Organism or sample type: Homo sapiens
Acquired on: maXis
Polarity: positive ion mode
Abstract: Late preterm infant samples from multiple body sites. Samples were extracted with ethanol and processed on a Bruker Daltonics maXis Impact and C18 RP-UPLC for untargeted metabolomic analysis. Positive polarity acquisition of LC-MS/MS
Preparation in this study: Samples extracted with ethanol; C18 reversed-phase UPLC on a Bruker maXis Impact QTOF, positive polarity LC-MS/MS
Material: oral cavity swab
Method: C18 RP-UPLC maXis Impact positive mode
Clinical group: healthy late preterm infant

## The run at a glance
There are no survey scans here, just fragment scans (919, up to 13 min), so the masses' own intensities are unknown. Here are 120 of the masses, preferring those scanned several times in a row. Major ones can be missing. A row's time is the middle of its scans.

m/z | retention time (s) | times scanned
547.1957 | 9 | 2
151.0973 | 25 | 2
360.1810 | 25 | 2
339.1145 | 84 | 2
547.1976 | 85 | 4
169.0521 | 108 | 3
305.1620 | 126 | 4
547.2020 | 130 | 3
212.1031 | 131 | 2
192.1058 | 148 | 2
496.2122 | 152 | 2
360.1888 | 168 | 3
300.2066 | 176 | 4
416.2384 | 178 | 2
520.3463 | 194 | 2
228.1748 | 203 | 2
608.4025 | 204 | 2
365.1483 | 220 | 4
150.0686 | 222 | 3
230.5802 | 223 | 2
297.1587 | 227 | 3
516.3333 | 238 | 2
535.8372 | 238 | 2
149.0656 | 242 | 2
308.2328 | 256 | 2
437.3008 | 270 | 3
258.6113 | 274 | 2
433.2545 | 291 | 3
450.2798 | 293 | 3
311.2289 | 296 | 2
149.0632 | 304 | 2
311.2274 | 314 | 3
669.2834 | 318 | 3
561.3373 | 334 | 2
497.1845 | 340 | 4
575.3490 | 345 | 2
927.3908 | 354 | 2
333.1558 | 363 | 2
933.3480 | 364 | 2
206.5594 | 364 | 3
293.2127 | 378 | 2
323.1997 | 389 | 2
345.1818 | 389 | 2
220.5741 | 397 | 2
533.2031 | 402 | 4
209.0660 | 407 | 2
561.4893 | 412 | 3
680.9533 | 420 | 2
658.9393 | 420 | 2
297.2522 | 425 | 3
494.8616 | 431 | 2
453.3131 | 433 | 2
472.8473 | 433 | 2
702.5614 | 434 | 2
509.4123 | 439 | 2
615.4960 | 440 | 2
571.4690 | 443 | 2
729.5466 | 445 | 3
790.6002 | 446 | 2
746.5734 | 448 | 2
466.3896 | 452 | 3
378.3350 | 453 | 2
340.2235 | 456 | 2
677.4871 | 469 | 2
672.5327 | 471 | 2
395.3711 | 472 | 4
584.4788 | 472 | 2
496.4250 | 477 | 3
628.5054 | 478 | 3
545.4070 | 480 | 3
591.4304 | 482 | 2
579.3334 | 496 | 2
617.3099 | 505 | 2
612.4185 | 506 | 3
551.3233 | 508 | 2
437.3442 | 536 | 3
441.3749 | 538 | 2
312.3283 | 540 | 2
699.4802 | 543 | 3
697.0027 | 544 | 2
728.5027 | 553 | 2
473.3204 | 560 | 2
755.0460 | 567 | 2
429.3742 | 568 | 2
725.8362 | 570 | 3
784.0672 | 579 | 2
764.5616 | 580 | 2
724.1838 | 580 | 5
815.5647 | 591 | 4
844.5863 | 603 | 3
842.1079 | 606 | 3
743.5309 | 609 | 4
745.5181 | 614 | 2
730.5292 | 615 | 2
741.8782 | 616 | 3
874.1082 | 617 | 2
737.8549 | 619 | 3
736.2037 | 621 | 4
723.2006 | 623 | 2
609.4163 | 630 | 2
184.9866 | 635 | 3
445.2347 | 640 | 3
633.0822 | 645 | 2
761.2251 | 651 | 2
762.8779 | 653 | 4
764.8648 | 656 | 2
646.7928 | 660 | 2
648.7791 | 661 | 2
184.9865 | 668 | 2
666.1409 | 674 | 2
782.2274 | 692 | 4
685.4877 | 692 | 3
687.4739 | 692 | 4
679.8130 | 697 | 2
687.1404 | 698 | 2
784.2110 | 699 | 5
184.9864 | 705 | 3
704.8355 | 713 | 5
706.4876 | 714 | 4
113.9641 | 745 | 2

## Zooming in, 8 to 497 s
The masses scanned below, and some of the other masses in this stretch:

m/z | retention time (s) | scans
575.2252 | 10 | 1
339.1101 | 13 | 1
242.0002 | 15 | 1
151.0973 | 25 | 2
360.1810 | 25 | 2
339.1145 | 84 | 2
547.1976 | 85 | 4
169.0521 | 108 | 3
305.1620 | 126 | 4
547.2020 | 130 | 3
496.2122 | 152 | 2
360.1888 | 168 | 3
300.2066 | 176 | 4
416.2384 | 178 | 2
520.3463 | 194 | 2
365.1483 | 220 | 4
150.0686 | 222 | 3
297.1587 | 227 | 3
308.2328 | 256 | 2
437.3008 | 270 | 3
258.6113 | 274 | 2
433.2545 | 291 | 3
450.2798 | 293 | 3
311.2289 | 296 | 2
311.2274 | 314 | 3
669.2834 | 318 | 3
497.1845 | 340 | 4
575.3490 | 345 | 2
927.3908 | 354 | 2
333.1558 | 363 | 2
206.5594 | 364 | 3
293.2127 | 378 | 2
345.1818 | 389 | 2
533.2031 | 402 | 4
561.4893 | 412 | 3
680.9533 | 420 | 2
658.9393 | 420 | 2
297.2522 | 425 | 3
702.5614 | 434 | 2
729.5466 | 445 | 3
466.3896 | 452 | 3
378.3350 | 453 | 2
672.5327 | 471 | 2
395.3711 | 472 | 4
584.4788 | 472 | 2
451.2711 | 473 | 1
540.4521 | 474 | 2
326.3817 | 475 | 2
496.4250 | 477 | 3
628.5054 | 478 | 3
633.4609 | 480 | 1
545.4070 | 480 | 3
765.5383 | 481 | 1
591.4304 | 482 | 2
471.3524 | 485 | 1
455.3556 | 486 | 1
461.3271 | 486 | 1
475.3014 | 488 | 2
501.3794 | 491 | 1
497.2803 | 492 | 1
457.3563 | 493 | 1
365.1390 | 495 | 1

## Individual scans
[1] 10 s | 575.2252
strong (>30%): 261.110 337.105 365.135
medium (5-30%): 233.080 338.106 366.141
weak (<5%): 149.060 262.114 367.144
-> C31H36NaO9+; most likely C31H36O9 as [M+Na]+. No structure assigned. (p = 0.80)

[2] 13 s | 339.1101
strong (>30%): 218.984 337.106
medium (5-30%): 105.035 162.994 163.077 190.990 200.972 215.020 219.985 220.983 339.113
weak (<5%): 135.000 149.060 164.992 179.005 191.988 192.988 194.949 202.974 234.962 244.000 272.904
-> [M+Na]+ of C18H18O5; best candidate, uncertain: Diethylene glycol dibenzoate, O=C(OCCOCCOC(=O)c1ccccc1)c1ccccc1. What was isolated is the M+2 isotope of that ion. (p = 0.55)

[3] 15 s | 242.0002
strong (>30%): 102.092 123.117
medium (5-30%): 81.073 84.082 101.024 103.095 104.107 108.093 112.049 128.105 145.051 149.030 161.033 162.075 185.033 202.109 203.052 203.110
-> Reads as inorganic or metal-containing ion. This scan alone may not settle the call. (p = 0.76)

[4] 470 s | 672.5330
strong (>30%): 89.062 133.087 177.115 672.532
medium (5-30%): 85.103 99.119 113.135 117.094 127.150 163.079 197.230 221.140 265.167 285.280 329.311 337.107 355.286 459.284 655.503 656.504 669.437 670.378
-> Tentative composition C34H74NO11+. This scan alone may not settle the call. (p = 0.56).
Assigned peaks:
672.532: C34H74NO11+ precursor
655.503: C34H71O11+ (loss of NH3)
459.284: C20H43O11+
355.286: C21H39O4+
285.280: C18H37O2+
221.140: C10H21O5+
133.087: C6H13O3+
127.150: C9H19+

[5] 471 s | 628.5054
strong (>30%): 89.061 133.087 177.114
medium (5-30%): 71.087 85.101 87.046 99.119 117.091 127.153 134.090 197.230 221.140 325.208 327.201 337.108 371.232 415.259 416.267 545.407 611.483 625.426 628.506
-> C32H70NO10+; most likely C32H66O10 as [M+NH4]+. No structure assigned. (p = 0.97). Class: Organooxygen compounds.
Assigned peaks:
628.506: C32H70NO10+ precursor
415.259: C18H39O10+
371.232: C16H35O9+
327.201: C14H31O8+
221.140: C10H21O5+
177.114: C8H17O4+
133.087: C6H13O3+
117.091: C6H13O2+
89.061: C4H9O2+
85.101: C6H13+
71.087: C5H11+

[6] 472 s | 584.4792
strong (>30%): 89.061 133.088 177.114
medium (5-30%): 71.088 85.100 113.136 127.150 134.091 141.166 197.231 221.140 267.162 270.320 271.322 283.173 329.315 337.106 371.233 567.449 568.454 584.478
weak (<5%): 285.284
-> Tentative composition C30H66NO9+. This scan alone may not settle the call. (p = 0.65).
Assigned peaks:
584.478: C30H66NO9+ precursor
567.449: C30H63O9+ (loss of NH3)
267.162: C15H23O4+
221.140: C10H21O5+
177.114: C8H17O4+
141.166: C10H21+
89.061: C4H9O2+
85.100: C6H13+

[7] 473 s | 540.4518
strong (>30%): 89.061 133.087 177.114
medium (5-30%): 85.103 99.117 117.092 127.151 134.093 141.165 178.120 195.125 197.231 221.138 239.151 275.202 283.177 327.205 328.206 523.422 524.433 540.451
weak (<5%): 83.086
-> Tentative composition C28H62NO8+. This scan alone may not settle the call. (p = 0.67).
Possible structures for C28H58O8 [M+NH4]+ (probability):
CCCCCCCCCCCCCCOCCOCCOCCOCCOCCOCCOCCO (35%)
not listed (65%)
Assigned peaks:
540.451: C28H62NO8+ precursor
523.422: C28H59O8+ (loss of NH3)
327.205: C14H31O8+
283.177: C12H27O7+
275.202: C18H27O2+
239.151: C10H23O6+
141.165: C10H21+
117.092: C6H13O2+
99.117: C7H15+
85.103: C6H13+
83.086: C6H11+

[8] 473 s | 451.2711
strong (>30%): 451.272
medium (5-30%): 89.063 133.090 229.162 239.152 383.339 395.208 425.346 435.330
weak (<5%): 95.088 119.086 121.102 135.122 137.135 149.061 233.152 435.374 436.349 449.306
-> Tentative composition C23H40NaO7+. Another ion of the same compound would help confirm this.

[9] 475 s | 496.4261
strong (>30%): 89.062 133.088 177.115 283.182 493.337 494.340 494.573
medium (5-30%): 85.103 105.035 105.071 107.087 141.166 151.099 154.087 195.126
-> Tentative composition C26H58NO7+. This scan alone may not settle the call.

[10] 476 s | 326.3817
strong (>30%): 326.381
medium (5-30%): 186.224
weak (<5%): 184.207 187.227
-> [M]+ of C22H48N; a weak lead is Didecyl-dimethylammonium, CCCCCCCCCC[N+](C)(C)CCCCCCCCCC or something close to it. (p = 0.66). Class: Organonitrogen compounds. This scan alone may not settle the call.
Assigned peaks:
326.381: C22H48N+ precursor
186.224: C12H28N+ (loss of C10H20)
184.207: C12H26N+ (loss of C10H22)

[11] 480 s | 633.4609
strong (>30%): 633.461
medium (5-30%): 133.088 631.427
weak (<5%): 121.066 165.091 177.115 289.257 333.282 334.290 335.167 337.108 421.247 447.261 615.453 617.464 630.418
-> Appears at about the same time as scan 5, and the two masses fit one molecule, C32H66O10, as [M+NH4]+ there and [M+Na]+ here. The ion is then C32H66NaO10+.

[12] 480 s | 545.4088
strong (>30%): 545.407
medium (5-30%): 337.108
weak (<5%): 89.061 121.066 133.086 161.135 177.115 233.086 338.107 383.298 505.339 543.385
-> Tentative composition C28H58NaO8+. Another ion of the same compound would help confirm this.

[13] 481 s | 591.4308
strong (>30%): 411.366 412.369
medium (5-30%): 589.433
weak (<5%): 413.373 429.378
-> C35H59O7+; most likely C35H58O7 as [M+H]+. No structure assigned. This scan alone may not settle the call. (p = 0.84).
Possible structures for C35H58O7 [M+H]+ (probability):
CCC(CCC(C)C1CCC2C3C(=O)C=C4CC(OC5OC(CO)C(O)C(O)C5O)CCC4(C)C3CCC12C)C(C)C (38%)
not listed (62%)
Assigned peaks:
411.366: C29H47O+ (loss of C6H12O6)

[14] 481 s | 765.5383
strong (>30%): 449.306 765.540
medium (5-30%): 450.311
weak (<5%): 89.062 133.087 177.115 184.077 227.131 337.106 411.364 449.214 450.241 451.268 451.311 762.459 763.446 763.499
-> Tentative composition C42H79NaO8P+. Another ion of the same compound would help confirm this. (p = 0.76)

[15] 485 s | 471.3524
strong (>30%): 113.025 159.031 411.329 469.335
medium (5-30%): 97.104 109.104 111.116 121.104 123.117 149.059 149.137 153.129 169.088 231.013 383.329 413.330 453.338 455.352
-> Tentative composition C30H47O4+. This scan alone may not settle the call. (p = 0.67).
Assigned peaks:
453.338: C30H45O3+ (loss of H2O)
411.329: C28H43O2+ (loss of C2H4O2)
383.329: C27H43O+ (loss of C3H4O3)
153.129: C10H17O+
149.059: C9H9O2+
123.117: C9H15+
113.025: C5H5O3+
111.116: C8H15+

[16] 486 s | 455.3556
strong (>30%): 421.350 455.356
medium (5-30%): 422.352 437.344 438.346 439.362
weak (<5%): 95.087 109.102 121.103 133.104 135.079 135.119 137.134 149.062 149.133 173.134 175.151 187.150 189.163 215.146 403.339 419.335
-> Ion formula C30H47O3+; adduct and structure open. This scan alone may not settle the call.

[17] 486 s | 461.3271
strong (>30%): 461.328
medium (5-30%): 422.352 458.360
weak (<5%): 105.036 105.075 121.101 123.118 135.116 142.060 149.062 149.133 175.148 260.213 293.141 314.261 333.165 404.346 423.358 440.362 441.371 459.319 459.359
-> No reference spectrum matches. No confident formula. Fragments with one fitting formula: 142.060 C5H8N3O2+, 123.118 C9H15+.

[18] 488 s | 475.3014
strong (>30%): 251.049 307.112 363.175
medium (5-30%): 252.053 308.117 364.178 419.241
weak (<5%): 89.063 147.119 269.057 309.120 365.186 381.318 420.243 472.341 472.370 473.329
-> C28H44O4P+; most likely C28H43O4P as [M+H]+. No structure assigned. (p = 0.90). Class: Organic phosphoric acids and derivatives.
Assigned peaks:
363.175: C20H28O4P+ (loss of C8H16)
307.112: C16H20O4P+ (loss of C12H24)

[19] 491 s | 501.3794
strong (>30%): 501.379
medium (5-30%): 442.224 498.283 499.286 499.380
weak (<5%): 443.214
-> Tentative composition C26H54NaO7+. Another ion of the same compound would help confirm this.

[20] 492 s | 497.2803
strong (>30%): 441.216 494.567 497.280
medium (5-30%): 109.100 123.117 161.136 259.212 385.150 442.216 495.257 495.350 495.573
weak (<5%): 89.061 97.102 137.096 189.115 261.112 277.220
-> Comes out with scan 18, and the two masses fit one molecule, C28H43O4P, as [M+H]+ there and [M+Na]+ here. Without that clue: Tentative composition C24H41N4O5S+. This scan alone may not settle the call.

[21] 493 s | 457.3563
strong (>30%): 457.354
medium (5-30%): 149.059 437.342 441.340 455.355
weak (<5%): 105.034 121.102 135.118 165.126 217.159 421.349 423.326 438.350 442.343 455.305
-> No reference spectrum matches. No confident formula. Fragments with one fitting formula: 135.118 C10H15+, 121.102 C9H13+.

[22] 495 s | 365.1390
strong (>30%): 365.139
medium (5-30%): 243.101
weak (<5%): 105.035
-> Tentative composition C20H22NaO5+. (p = 0.63).
Possible structures for C20H22O5 [M+Na]+ (probability):
Di(propylene glycol) dibenzoate, CC(COCC(C)OC(=O)c1ccccc1)OC(=O)c1ccccc1 (29%)
2-(2-benzoyloxypropoxy)propyl benzoate, CC(COC(=O)c1ccccc1)OCC(C)OC(=O)c1ccccc1 (9%)
3-(3-benzoyloxypropoxy)propyl benzoate, O=C(OCCCOCCCOC(=O)c1ccccc1)c1ccccc1 (6%)
[2-(benzoyloxymethyl)-2-(hydroxymethyl)butyl] benzoate, CCC(CO)(COC(=O)c1ccccc1)COC(=O)c1ccccc1 (5%)
not listed (51%)
Assigned peaks:
365.139: C20H22NaO5+ precursor
105.035: C7H5O+

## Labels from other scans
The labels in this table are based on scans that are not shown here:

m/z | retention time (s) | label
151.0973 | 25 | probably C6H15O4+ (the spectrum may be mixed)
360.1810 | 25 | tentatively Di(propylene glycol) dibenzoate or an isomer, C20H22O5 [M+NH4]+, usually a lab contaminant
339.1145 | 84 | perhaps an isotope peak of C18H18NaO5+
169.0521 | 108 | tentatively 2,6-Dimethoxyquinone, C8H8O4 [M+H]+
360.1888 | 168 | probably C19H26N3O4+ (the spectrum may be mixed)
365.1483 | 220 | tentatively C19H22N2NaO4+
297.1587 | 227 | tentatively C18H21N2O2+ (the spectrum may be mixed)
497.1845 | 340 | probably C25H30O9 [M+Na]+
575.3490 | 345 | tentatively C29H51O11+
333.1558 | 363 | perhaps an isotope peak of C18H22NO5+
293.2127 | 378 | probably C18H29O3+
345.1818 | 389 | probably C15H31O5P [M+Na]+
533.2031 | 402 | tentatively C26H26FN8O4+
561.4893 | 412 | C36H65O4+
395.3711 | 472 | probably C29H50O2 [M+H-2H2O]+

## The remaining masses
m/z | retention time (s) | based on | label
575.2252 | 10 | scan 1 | probably C31H36O9 [M+Na]+
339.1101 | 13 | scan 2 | perhaps an isotope peak of C18H18NaO5+
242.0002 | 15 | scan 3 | probably an inorganic or metal-containing ion
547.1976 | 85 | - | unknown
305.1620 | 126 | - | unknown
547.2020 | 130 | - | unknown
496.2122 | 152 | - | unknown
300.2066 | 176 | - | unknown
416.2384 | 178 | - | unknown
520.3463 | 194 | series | probably an ethoxylated polymer, in a series 44.026 Da apart in neutral mass
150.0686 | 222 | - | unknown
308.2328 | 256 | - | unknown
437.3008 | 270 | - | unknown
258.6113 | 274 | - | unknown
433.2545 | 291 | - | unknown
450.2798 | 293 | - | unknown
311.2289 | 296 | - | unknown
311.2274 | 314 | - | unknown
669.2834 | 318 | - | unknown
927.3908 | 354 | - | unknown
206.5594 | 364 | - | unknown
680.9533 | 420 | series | probably an ethoxylated polymer, in a series 44.026 Da apart in neutral mass
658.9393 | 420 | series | probably an ethoxylated polymer, in a series 44.026 Da apart in neutral mass
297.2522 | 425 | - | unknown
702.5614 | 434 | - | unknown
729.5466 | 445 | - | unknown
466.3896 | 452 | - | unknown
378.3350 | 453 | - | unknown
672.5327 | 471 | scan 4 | tentatively C34H74NO11+, in a PEG-type series, so probably a contaminant
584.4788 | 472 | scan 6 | tentatively C30H66NO9+, in a PEG-type series, so probably a contaminant
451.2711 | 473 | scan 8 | tentatively C23H40NaO7+
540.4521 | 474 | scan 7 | tentatively C28H62NO8+, in a PEG-type series, so probably a contaminant
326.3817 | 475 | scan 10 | tentatively Didecyl-dimethylammonium or an isomer, C22H48N [M]+, usually a lab contaminant
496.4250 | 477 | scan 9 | tentatively C26H58NO7+, in a PEG-type series, so probably a contaminant
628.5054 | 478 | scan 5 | probably C32H66O10 [M+NH4]+, in a PEG-type series, so probably a contaminant
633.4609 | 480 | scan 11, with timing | probably [M+Na]+ of the molecule that gives 628.5054 (C32H66O10), in a PEG-type series, so probably a contaminant
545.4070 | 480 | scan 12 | tentatively C28H58NaO8+
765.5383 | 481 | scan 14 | tentatively C42H79NaO8P+
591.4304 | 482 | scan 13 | probably C35H58O7 [M+H]+
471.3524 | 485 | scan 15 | tentatively C30H47O4+
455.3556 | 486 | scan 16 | probably C30H47O3+
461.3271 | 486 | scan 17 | unknown
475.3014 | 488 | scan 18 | probably C28H43O4P [M+H]+
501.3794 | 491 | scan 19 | tentatively C26H54NaO7+
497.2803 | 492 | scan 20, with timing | tentatively C24H41N4O5S+, though it may just be [M+Na]+ of the molecule that gives 475.3014 (C28H43O4P)
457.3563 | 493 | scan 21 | unknown
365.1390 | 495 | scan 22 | tentatively C20H22NaO5+

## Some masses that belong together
- At 478 s, 2 masses probably come from one molecule, C32H66O10, in a PEG-type series, so probably a contaminant: 628.5054 [M+NH4]+ and 633.4609 [M+Na]+.